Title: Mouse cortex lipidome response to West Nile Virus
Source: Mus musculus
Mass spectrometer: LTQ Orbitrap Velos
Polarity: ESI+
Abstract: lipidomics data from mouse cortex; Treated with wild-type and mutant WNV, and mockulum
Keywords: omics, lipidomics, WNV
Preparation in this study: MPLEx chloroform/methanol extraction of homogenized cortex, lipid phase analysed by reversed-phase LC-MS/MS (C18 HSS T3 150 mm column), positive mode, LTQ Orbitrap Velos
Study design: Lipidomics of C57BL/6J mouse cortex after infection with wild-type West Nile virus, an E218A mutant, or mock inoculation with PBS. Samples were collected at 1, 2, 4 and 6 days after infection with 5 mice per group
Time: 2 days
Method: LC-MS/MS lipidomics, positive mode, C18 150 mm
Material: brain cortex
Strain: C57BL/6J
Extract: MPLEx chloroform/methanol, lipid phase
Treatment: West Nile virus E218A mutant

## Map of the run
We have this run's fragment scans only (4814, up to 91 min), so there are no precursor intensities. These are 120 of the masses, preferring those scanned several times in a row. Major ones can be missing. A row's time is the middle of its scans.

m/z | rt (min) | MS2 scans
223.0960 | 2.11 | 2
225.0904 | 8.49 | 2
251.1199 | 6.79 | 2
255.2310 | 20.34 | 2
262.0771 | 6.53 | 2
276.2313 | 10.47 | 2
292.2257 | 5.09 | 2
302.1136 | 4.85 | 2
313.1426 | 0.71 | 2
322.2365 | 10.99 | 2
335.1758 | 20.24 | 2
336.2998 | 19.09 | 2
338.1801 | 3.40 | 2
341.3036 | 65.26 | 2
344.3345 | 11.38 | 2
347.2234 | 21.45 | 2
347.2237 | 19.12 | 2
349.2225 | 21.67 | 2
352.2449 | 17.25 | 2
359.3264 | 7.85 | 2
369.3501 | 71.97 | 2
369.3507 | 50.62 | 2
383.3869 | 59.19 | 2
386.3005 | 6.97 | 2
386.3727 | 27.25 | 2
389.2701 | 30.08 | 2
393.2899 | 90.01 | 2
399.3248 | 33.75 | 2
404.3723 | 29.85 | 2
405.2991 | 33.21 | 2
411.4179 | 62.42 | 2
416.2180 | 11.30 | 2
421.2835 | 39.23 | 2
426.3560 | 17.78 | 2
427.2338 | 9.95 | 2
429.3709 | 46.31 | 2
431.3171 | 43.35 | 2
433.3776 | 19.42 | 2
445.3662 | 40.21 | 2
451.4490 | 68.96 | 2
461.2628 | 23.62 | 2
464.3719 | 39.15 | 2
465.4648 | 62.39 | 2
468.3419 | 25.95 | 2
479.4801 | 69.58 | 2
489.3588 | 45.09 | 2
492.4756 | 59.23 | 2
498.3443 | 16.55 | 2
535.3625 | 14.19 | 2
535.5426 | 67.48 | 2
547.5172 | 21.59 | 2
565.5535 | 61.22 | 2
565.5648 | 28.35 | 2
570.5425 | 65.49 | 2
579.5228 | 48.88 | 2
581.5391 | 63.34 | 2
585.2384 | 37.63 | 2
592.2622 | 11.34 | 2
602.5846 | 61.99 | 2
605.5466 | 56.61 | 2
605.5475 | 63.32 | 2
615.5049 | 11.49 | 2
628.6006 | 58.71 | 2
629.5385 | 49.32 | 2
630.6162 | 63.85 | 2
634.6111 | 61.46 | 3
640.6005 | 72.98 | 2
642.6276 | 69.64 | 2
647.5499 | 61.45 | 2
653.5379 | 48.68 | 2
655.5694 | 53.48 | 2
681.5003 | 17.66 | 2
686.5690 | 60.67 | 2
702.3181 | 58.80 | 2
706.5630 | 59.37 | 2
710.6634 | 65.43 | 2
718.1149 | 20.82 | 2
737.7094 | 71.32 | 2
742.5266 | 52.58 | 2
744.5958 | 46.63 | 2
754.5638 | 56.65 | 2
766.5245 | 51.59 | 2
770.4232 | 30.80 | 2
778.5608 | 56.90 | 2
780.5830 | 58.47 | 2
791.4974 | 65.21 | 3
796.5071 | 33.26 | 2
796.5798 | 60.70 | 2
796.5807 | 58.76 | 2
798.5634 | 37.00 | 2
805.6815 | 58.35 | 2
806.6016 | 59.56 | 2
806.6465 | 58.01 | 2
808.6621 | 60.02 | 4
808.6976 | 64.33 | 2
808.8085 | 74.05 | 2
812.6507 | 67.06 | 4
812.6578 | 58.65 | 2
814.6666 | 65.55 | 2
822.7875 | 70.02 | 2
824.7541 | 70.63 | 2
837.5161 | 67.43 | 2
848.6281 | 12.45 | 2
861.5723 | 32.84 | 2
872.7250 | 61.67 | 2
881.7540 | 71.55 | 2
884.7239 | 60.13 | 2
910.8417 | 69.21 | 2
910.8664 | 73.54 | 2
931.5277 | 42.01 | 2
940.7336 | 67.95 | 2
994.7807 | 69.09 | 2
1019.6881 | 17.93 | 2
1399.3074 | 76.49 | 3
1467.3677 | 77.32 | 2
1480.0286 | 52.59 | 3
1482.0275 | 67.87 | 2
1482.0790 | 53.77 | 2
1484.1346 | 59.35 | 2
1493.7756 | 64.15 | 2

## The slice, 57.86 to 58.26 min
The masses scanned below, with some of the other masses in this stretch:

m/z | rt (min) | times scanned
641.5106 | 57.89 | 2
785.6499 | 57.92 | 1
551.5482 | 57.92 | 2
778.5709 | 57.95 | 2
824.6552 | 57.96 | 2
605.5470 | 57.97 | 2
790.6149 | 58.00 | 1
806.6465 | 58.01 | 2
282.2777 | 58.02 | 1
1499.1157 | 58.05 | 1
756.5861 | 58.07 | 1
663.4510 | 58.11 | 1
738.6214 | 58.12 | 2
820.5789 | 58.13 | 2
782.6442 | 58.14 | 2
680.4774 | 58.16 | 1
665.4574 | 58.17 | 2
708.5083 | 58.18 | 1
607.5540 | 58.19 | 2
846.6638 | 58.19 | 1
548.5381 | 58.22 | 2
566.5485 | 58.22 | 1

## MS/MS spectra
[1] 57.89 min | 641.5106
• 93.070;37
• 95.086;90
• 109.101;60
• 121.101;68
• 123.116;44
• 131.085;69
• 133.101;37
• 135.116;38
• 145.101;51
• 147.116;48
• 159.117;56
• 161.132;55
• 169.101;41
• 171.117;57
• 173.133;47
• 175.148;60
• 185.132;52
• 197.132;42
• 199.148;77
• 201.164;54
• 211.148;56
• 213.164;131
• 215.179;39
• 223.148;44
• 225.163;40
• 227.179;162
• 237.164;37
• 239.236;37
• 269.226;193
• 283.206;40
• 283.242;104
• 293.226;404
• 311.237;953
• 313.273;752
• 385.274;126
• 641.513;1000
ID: Best ion formula, uncertain: C41H69O5+.
Assigned peaks: 641.513 = precursor; 385.274 = C25H37O3+; 313.273 = C19H37O3+; 311.237 = C22H31O+; 293.226 = C22H29+; 283.242 = C21H31+; 283.206 = C20H27O+; 269.226 = C20H29+; 227.179 = C17H23+; 225.163 = C17H21+; 223.148 = C17H19+; 215.179 = C16H23+; 213.164 = C16H21+; 211.148 = C16H19+; 201.164 = C15H21+; 199.148 = C15H19+; 197.132 = C15H17+; 185.132 = C14H17+; 175.148 = C13H19+; 173.133 = C13H17+; 171.117 = C13H15+; 169.101 = C13H13+; 161.132 = C12H17+; 159.117 = C12H15+; 147.116 = C11H15+; 145.101 = C11H13+; 131.085 = C10H11+; 123.116 = C9H15+; 121.101 = C9H13+; 109.101 = C8H13+; 95.086 = C7H11+

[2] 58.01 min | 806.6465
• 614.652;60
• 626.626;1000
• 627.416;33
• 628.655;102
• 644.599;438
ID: Likely formula C48H87NO8 ([M+H]+, ion C48H88NO8+). A better scan would help confirm this. Confidence 0.88.
Assigned peaks: 644.599 = C42H78NO3+; 626.626 = C43H80NO+

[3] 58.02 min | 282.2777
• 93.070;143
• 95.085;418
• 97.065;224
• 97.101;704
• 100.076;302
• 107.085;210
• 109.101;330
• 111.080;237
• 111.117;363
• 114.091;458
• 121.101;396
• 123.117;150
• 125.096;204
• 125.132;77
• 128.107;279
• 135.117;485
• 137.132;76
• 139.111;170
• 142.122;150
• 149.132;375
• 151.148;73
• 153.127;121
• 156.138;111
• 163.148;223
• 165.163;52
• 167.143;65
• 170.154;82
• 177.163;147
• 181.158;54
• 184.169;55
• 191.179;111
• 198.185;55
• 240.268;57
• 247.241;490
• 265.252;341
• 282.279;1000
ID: Tentatively the lipid FA 18:1 amide (C18H35NO, [M+H]+). Confidence 0.53.
Assigned peaks: 282.279 = precursor; 265.252 = C18H33O+ (loss of NH3); 247.241 = C18H31+ (loss of H2O + NH3); 240.268 = C16H34N+ (loss of C2H2O); 198.185 = C12H24NO+ (loss of C6H12); 184.169 = C11H22NO+ (loss of C7H14); 181.158 = C12H21O+; 170.154 = C10H20NO+; 167.143 = C11H19O+; 165.163 = C12H21+; 156.138 = C9H18NO+; 153.127 = C10H17O+; 151.148 = C11H19+; 149.132 = C11H17+; 142.122 = C8H16NO+; 139.111 = C9H15O+; 137.132 = C10H17+; 135.117 = C10H15+; 128.107 = C7H14NO+; 125.132 = C9H17+; 125.096 = C8H13O+; 123.117 = C9H15+; 121.101 = C9H13+; 114.091 = C6H12NO+; 111.117 = C8H15+; 111.080 = C7H11O+; 109.101 = C8H13+; 107.085 = C8H11+; 100.076 = C5H10NO+; 97.101 = C7H13+; 97.065 = C6H9O+; 95.085 = C7H11+; 93.070 = C7H9+

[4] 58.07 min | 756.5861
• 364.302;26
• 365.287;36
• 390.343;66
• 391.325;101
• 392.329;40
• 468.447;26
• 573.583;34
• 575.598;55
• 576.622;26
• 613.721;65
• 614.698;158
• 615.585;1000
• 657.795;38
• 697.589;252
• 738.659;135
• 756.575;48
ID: Probably PA O-40:4, C43H79O7P, as [M+NH4]+. Confidence 0.74.
Assigned peaks: 697.589 = C42H82O5P+ (loss of CHNO2); 615.585 = C38H80O3P+

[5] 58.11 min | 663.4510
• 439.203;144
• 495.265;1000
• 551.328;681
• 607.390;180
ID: Likely Tris(2,4-di-tert-butylphenyl)phosphate, CC(C)(C)c1ccc(OP(=O)(Oc2ccc(C(C)(C)C)cc2C(C)(C)C)Oc2ccc(C(C)(C)C)cc2C(C)(C)C)c(C(C)(C)C)c1 (C42H63O4P, [M+H]+). Confidence 0.80. Likely class: Organic phosphoric acids and derivatives.
Possible structures for C42H63O4P [M+H]+ (probability): Tris(2,4-di-tert-butylphenyl)phosphate, CC(C)(C)c1ccc(OP(=O)(Oc2ccc(C(C)(C)C)cc2C(C)(C)C)Oc2ccc(C(C)(C)C)cc2C(C)(C)C)c(C(C)(C)C)c1 0.80; tris(3,5-ditert-butylphenyl) phosphate, CC(C)(C)c1cc(OP(=O)(Oc2cc(C(C)(C)C)cc(C(C)(C)C)c2)Oc2cc(C(C)(C)C)cc(C(C)(C)C)c2)cc(C(C)(C)C)c1 0.04; other 0.16
Assigned peaks: 607.390 = C38H56O4P+ (loss of C4H8); 551.328 = C34H48O4P+; 495.265 = C30H40O4P+; 439.203 = C26H32O4P+

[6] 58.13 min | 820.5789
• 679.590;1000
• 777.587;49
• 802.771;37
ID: Composition C47H83NO8P+; not identified further. Confidence 0.94. Likely class: Glycerophospholipids. A better scan would help confirm this.

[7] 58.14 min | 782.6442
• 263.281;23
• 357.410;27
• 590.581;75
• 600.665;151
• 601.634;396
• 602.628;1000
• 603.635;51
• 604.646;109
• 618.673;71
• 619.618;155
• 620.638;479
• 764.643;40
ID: Best ion formula, uncertain: C46H88NO8+. A better scan would help confirm this.

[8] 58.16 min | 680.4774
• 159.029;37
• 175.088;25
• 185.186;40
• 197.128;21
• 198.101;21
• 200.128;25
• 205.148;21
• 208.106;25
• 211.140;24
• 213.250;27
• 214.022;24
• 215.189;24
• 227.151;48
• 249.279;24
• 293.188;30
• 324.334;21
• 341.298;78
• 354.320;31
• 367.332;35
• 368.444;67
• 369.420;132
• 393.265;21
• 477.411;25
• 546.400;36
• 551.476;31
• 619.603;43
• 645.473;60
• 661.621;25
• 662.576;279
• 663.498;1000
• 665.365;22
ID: Best ion formula, uncertain: C42H67NO4P+. Another ion of the same compound would help confirm this. Much of the strong signal is not assigned to this ion.

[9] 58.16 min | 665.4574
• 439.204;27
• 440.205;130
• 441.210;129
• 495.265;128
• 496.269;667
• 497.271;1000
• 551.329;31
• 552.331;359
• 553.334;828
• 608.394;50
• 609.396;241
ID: Best ion formula, uncertain: C42H64O4P+. The selected precursor is its M+2 isotope peak.

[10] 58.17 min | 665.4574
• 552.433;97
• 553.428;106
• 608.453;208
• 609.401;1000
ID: Best ion formula, uncertain: C42H64O4P+. The selected precursor is its M+2 isotope peak.

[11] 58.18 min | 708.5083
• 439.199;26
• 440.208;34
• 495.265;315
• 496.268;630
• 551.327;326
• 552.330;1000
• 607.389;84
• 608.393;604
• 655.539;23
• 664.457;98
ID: Tentative formulas, best first: C37H76NO7P2+, score 0.14.

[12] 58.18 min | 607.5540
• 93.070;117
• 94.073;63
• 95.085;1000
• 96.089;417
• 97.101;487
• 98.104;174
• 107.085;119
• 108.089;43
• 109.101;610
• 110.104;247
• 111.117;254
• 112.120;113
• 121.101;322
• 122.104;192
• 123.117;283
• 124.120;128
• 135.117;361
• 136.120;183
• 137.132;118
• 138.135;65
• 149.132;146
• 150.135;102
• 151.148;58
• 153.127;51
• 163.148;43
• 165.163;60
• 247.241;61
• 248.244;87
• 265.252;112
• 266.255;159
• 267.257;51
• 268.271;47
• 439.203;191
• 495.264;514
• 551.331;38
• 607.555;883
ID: Best ion formula, uncertain: C39H73O4+.

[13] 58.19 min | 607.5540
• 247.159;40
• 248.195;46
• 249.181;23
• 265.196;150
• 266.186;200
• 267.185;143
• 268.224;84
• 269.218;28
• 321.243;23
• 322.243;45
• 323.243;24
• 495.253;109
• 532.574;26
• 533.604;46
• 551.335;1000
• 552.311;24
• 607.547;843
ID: Best ion formula, uncertain: C39H73O4+. The selected precursor is its M+2 isotope peak.

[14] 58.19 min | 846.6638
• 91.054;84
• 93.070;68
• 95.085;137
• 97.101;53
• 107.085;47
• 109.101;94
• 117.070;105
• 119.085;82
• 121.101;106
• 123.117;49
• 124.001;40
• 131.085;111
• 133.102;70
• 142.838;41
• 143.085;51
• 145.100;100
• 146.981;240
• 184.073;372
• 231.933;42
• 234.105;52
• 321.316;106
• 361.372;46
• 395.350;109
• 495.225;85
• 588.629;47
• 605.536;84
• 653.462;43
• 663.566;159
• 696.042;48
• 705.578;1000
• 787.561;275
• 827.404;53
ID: Small ions: 145.100 C11H13+, 143.085 C11H11+, 133.102 C10H13+, 131.085 C10H11+, 121.101 C9H13+, 119.085 C9H11+, 117.070 C9H9+, 109.101 C8H13+, 97.101 C7H13+, 95.085 C7H11+, 93.070 C7H9+, 91.054 C7H7+.

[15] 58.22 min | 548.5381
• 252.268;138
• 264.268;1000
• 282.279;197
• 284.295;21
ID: Likely formula C36H71NO3 ([M+H-H2O]+, ion C36H70NO2+). Confidence 0.99. Likely class: Sphingolipids.
Assigned peaks: 282.279 = C18H36NO+; 264.268 = C18H34N+; 252.268 = C17H34N+

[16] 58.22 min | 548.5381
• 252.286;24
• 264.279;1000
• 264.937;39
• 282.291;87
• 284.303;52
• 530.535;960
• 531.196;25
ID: Best ion formula, uncertain: C36H70NO2+.

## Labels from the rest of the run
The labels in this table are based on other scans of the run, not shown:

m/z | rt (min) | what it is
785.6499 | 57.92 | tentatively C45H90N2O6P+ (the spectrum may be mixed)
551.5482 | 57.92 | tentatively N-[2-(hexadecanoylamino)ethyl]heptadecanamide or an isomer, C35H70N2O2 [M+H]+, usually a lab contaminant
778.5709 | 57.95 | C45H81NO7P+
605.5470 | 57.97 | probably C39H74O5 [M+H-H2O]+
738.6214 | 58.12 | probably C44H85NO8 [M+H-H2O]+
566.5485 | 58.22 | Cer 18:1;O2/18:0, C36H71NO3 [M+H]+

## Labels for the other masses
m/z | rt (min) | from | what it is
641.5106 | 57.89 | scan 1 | tentatively C41H69O5+
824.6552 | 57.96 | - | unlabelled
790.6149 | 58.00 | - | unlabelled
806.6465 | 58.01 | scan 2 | probably C48H87NO8 [M+H]+
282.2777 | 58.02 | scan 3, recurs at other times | tentatively FA 18:1 amide, C18H35NO [M+H]+, usually a lab contaminant (perhaps background, or a peak's tail)
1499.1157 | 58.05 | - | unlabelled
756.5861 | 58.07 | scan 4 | likely PA O-40:4, C43H79O7P [M+NH4]+
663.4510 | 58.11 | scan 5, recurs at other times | likely Tris(2,4-di-tert-butylphenyl)phosphate, C42H63O4P [M+H]+, usually a lab contaminant (perhaps background, or a peak's tail)
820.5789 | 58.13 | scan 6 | probably C47H83NO8P+
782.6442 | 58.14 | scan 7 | tentatively C46H88NO8+
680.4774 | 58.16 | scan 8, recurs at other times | tentatively C42H67NO4P+ (the spectrum may be mixed) (perhaps background, or a peak's tail)
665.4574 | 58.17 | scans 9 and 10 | perhaps an isotope peak of C42H64O4P+
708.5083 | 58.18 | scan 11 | unlabelled
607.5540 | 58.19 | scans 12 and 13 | perhaps an isotope peak of C39H73O4+
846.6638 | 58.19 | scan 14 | unlabelled
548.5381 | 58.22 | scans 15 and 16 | probably C36H71NO3 [M+H-H2O]+